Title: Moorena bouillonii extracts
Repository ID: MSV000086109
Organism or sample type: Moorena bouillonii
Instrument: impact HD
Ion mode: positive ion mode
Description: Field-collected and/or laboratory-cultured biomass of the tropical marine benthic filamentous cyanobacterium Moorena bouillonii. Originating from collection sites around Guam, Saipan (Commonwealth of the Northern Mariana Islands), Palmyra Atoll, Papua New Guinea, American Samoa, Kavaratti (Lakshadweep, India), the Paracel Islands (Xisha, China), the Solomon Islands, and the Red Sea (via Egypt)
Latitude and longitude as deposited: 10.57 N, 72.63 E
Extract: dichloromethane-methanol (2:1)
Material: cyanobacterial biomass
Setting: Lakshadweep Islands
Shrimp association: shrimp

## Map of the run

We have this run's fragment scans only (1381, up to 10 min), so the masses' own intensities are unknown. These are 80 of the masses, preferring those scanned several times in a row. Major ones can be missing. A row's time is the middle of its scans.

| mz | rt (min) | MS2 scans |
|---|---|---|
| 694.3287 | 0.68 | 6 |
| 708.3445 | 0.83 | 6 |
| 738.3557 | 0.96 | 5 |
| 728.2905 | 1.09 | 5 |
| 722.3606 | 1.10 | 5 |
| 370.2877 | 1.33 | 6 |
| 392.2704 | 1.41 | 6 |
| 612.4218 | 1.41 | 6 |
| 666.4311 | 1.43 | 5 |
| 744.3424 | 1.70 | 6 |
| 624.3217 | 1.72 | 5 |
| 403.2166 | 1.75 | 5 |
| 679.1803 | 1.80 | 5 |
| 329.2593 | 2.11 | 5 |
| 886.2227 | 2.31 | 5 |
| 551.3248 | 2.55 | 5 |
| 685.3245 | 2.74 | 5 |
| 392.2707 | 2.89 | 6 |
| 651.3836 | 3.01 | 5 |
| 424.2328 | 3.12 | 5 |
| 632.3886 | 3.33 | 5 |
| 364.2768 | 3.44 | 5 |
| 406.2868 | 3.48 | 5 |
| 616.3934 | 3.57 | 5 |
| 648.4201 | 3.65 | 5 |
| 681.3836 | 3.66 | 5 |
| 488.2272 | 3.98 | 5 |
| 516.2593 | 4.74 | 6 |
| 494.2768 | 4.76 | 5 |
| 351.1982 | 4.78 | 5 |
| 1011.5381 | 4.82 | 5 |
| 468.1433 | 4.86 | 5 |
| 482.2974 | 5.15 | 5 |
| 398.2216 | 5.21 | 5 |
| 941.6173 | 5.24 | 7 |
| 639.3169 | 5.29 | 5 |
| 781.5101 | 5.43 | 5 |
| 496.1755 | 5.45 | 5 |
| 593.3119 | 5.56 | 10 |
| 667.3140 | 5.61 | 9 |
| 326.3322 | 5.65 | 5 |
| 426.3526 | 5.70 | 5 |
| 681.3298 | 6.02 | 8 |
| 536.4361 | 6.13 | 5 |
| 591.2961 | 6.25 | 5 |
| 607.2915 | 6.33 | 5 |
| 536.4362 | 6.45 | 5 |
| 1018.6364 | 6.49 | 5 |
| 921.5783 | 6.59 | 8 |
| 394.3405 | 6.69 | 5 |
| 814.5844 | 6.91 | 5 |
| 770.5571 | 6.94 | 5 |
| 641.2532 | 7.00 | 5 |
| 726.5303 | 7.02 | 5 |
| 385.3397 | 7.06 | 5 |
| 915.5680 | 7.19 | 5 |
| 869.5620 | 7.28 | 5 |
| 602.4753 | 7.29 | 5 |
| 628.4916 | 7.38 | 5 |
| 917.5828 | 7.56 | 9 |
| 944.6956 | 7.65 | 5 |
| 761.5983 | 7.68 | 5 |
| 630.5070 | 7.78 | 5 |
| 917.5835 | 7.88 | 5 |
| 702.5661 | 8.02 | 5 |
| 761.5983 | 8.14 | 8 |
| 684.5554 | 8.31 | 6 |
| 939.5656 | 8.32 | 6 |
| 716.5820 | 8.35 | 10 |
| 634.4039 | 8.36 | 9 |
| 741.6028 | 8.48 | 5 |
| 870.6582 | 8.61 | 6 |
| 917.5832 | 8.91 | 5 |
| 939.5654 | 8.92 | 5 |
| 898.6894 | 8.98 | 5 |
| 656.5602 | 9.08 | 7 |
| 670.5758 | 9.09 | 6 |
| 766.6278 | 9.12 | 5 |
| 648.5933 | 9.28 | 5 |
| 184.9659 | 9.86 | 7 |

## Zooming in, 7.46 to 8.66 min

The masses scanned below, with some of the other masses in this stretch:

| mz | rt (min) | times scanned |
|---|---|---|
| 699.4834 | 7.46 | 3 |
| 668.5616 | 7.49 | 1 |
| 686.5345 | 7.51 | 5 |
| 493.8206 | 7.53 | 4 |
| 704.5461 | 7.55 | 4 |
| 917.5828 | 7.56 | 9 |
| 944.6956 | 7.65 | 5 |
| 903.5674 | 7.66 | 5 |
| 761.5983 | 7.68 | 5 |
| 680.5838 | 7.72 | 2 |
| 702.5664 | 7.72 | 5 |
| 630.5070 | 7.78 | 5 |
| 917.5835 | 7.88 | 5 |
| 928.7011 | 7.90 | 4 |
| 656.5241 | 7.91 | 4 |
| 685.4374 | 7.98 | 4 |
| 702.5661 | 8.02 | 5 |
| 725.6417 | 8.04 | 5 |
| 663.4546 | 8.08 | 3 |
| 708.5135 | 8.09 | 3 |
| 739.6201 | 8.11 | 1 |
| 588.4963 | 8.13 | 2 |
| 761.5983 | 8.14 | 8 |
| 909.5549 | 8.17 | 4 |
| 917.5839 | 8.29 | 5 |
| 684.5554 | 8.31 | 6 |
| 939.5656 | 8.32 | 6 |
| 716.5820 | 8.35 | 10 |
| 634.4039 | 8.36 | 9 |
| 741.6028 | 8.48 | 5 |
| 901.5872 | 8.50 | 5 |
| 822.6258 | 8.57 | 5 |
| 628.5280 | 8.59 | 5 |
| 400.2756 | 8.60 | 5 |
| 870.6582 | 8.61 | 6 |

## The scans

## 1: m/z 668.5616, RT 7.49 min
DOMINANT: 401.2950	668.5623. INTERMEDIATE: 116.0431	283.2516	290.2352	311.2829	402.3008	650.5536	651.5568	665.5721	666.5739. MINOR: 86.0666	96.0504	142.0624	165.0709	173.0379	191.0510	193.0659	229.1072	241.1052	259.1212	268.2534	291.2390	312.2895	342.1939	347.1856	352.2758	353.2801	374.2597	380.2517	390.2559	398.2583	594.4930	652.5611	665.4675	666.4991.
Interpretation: Ion formula probably C43H74NO4+.

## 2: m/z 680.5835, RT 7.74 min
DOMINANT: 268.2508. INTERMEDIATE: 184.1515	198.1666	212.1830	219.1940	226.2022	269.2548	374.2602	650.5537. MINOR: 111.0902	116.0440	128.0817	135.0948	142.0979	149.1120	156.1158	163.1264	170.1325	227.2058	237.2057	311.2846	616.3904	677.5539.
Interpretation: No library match. No formula scored well. Small ions: 142.0979 C6H12N3O+, 128.0817 C5H10N3O+.

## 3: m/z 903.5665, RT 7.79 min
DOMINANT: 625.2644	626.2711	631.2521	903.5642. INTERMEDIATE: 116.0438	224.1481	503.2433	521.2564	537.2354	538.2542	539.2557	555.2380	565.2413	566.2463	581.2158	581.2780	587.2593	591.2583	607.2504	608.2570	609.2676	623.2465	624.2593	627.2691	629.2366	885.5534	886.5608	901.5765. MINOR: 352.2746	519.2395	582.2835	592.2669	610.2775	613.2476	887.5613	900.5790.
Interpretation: Ion formula probably C55H75N4O7+. This spectrum alone may not be enough to confirm it.
Annotated peaks: 903.5642: C55H75N4O7+ (precursor) | 886.5608: C55H74N4O6+• | 885.5534: C55H73N4O6+ (H2O lost) | 626.2711: C35H38N4O7+• | 625.2644: C35H37N4O7+ | 624.2593: C35H36N4O7+• | 591.2583: C35H35N4O5+ | 581.2158: C33H31N3O7+• | 555.2380: C34H35O7+ | 538.2542: C29H36N3O7+ | 537.2354: C28H33N4O7+ | 352.2746: C23H34N3+

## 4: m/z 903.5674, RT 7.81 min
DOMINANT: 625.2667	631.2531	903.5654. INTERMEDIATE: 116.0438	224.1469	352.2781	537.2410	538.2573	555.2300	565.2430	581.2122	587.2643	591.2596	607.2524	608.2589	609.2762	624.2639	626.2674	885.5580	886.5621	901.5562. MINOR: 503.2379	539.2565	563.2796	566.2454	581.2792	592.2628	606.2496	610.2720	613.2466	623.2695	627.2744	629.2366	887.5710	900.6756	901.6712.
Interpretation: Ion formula probably C55H75N4O7+. This spectrum alone may not be enough to confirm it.

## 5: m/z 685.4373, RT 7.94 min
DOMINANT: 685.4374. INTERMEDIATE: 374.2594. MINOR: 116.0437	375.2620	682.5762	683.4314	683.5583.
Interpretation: Tentatively Tris(2,4-di-tert-butylphenyl)phosphate, CC(C)(C)c1ccc(OP(=O)(Oc2ccc(C(C)(C)C)cc2C(C)(C)C)Oc2ccc(C(C)(C)C)cc2C(C)(C)C)c(C(C)(C)C)c1 or a related isomer (C42H63O4P, [M+Na]+). This ion alone may not settle the call.

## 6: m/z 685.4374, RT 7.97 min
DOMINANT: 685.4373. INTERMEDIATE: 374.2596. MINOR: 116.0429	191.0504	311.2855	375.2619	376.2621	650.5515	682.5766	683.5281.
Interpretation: Likely Tris(2,4-di-tert-butylphenyl)phosphate, CC(C)(C)c1ccc(OP(=O)(Oc2ccc(C(C)(C)C)cc2C(C)(C)C)Oc2ccc(C(C)(C)C)cc2C(C)(C)C)c(C(C)(C)C)c1 (C42H63O4P, [M+Na]+). This ion alone may not settle the call.
Annotated peaks: 685.4373: C42H63NaO4P+ (precursor) | 374.2596: C27H34O+•

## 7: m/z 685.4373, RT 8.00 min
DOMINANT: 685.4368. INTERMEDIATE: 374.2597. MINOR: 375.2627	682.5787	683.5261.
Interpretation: Tentatively Tris(2,4-di-tert-butylphenyl)phosphate, CC(C)(C)c1ccc(OP(=O)(Oc2ccc(C(C)(C)C)cc2C(C)(C)C)Oc2ccc(C(C)(C)C)cc2C(C)(C)C)c(C(C)(C)C)c1 or a related isomer (C42H63O4P, [M+Na]+). This ion alone may not settle the call.
Annotated peaks: 685.4368: C42H63NaO4P+ (precursor) | 374.2597: C27H34O+•

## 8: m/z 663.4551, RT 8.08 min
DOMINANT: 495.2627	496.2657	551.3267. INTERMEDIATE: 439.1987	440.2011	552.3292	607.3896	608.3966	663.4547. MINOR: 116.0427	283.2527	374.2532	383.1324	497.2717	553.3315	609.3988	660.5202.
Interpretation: Putatively Tris(2,4-di-tert-butylphenyl)phosphate (C42H63O4P, [M+H]+): CC(C)(C)c1ccc(OP(=O)(Oc2ccc(C(C)(C)C)cc2C(C)(C)C)Oc2ccc(C(C)(C)C)cc2C(C)(C)C)c(C(C)(C)C)c1. (Organic acids and derivatives / Organic phosphoric acids and derivatives).
Annotated peaks: 663.4547: C42H64O4P+ (precursor) | 608.3966: C38H57O4P+• | 607.3896: C38H56O4P+ (C4H8 lost) | 551.3267: C34H48O4P+ (C8H16 lost)

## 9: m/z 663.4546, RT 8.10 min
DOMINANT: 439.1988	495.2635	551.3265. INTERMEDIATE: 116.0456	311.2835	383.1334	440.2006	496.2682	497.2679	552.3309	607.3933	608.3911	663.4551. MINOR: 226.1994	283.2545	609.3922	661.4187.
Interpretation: [M+H]+ of Tris(2,4-di-tert-butylphenyl)phosphate (C42H63O4P); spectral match. CC(C)(C)c1ccc(OP(=O)(Oc2ccc(C(C)(C)C)cc2C(C)(C)C)Oc2ccc(C(C)(C)C)cc2C(C)(C)C)c(C(C)(C)C)c1. (Organic acids and derivatives / Organic phosphoric acids and derivatives).
Annotated peaks: 663.4551: C42H64O4P+ (precursor) | 607.3933: C38H56O4P+ (C4H8 lost) | 551.3265: C34H48O4P+ (C8H16 lost)

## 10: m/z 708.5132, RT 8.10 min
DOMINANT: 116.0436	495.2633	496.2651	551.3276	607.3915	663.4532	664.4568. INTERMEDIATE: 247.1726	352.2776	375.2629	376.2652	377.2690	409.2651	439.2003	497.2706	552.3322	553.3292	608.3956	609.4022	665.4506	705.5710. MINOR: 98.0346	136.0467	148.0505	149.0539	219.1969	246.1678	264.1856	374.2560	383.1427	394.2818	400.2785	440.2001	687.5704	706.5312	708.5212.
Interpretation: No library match. No formula scored well. Mass differences fit C2H7N to 663.4532. Small ions: 98.0346 C3H4N3O+.

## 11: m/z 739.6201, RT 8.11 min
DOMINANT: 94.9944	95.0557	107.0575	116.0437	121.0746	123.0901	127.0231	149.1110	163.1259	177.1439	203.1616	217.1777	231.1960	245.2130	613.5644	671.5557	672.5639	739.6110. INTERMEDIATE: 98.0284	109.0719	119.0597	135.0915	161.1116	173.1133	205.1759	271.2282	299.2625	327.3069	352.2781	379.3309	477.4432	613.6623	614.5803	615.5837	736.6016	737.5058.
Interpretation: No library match. No formula scored well. Mass differences fit C5H8 to 671.5557. Small ions: 135.0915 C8H11N2+.

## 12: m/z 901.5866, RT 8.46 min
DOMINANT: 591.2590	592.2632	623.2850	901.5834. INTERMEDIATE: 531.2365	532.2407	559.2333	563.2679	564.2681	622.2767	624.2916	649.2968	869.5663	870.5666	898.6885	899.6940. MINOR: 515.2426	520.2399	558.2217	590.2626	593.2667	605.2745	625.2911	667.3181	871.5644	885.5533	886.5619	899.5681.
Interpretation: C56H77N4O6+; most likely C56H76N4O6 as [M+H]+. No structure assigned. Class: Tetrapyrroles and derivatives. A better scan would help confirm this.
Annotated peaks: 901.5834: C56H77N4O6+ (precursor) | 885.5533: C55H73N4O6+ (CH4 lost) | 623.2850: C36H39N4O6+ | 622.2767: C36H38N4O6+• | 591.2590: C35H35N4O5+ | 563.2679: C36H37NO5+• | 559.2333: C34H31N4O4+ | 531.2365: C30H33N3O6+•

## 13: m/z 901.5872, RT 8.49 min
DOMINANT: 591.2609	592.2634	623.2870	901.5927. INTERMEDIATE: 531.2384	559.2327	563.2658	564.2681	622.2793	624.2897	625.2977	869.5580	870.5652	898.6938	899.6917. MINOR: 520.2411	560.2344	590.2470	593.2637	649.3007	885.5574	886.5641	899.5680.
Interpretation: C56H77N4O6+; most likely C56H76N4O6 as [M+H]+. No structure assigned. Class: Tetrapyrroles and derivatives. A better scan would help confirm this.
Annotated peaks: 901.5927: C56H77N4O6+ (precursor) | 870.5652: C55H74N4O5+• | 869.5580: C55H73N4O5+ (CH4O lost) | 649.3007: C38H41N4O6+ | 623.2870: C36H39N4O6+ | 622.2793: C36H38N4O6+• | 591.2609: C35H35N4O5+ | 563.2658: C34H35N4O4+ | 559.2327: C34H31N4O4+ | 531.2384: C33H31N4O3+

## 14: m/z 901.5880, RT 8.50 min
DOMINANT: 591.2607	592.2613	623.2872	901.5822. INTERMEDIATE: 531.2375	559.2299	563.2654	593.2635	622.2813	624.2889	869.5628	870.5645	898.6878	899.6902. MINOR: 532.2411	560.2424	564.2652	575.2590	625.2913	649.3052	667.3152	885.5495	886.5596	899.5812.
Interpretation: Ion formula probably C56H77N4O6+. A better scan would help confirm this.
Annotated peaks: 901.5822: C56H77N4O6+ (precursor) | 885.5495: C55H73N4O6+ (CH4 lost) | 623.2872: C36H39N4O6+ | 591.2607: C35H35N4O5+ | 563.2654: C34H35N4O4+ | 531.2375: C33H31N4O3+

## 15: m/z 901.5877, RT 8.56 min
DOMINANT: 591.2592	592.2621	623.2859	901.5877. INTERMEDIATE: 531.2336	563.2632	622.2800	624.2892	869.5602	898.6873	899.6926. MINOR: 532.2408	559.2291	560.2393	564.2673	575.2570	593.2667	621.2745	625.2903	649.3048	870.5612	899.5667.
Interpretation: Ion formula probably C56H77N4O6+. A better scan would help confirm this.
Annotated peaks: 901.5877: C56H77N4O6+ (precursor) | 869.5602: C55H73N4O5+ (CH4O lost) | 623.2859: C36H39N4O6+ | 622.2800: C36H38N4O6+• | 591.2592: C35H35N4O5+ | 563.2632: C34H35N4O4+

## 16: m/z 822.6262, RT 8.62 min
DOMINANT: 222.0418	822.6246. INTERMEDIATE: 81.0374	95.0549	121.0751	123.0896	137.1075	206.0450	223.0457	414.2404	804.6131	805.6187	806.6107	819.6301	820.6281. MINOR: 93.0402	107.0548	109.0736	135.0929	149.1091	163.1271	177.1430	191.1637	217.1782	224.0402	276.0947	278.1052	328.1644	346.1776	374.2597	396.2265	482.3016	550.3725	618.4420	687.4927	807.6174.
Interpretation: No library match. No formula scored well. Mass differences fit H2O to 804.6131. Small ions: 137.1075 C8H13N2+.

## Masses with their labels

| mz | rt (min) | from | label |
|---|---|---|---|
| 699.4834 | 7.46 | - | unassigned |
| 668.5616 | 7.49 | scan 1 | tentatively C43H74NO4+ |
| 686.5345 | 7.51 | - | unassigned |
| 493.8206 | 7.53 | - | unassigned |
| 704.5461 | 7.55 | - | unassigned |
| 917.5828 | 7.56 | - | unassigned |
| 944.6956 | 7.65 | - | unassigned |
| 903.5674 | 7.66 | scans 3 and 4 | tentatively C55H75N4O7+ |
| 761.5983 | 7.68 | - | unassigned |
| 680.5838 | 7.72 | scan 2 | unassigned |
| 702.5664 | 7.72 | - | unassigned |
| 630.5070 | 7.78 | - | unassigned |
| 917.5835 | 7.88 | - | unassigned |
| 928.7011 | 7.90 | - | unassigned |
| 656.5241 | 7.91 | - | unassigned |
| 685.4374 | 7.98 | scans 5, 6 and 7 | likely Tris(2,4-di-tert-butylphenyl)phosphate, C42H63O4P [M+Na]+, usually a lab contaminant |
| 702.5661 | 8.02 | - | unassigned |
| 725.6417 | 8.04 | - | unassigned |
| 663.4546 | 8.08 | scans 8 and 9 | putatively Tris(2,4-di-tert-butylphenyl)phosphate, C42H63O4P [M+H]+, usually a lab contaminant |
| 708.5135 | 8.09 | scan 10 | unassigned |
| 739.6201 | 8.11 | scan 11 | unassigned |
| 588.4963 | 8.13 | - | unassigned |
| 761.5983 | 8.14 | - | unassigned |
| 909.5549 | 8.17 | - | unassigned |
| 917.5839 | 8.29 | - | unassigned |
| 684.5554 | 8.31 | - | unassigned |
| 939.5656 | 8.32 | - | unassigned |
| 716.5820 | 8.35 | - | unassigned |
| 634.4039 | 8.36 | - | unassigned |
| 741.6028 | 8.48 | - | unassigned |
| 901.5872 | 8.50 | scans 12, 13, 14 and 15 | probably C56H76N4O6 [M+H]+ |
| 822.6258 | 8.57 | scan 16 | unassigned |
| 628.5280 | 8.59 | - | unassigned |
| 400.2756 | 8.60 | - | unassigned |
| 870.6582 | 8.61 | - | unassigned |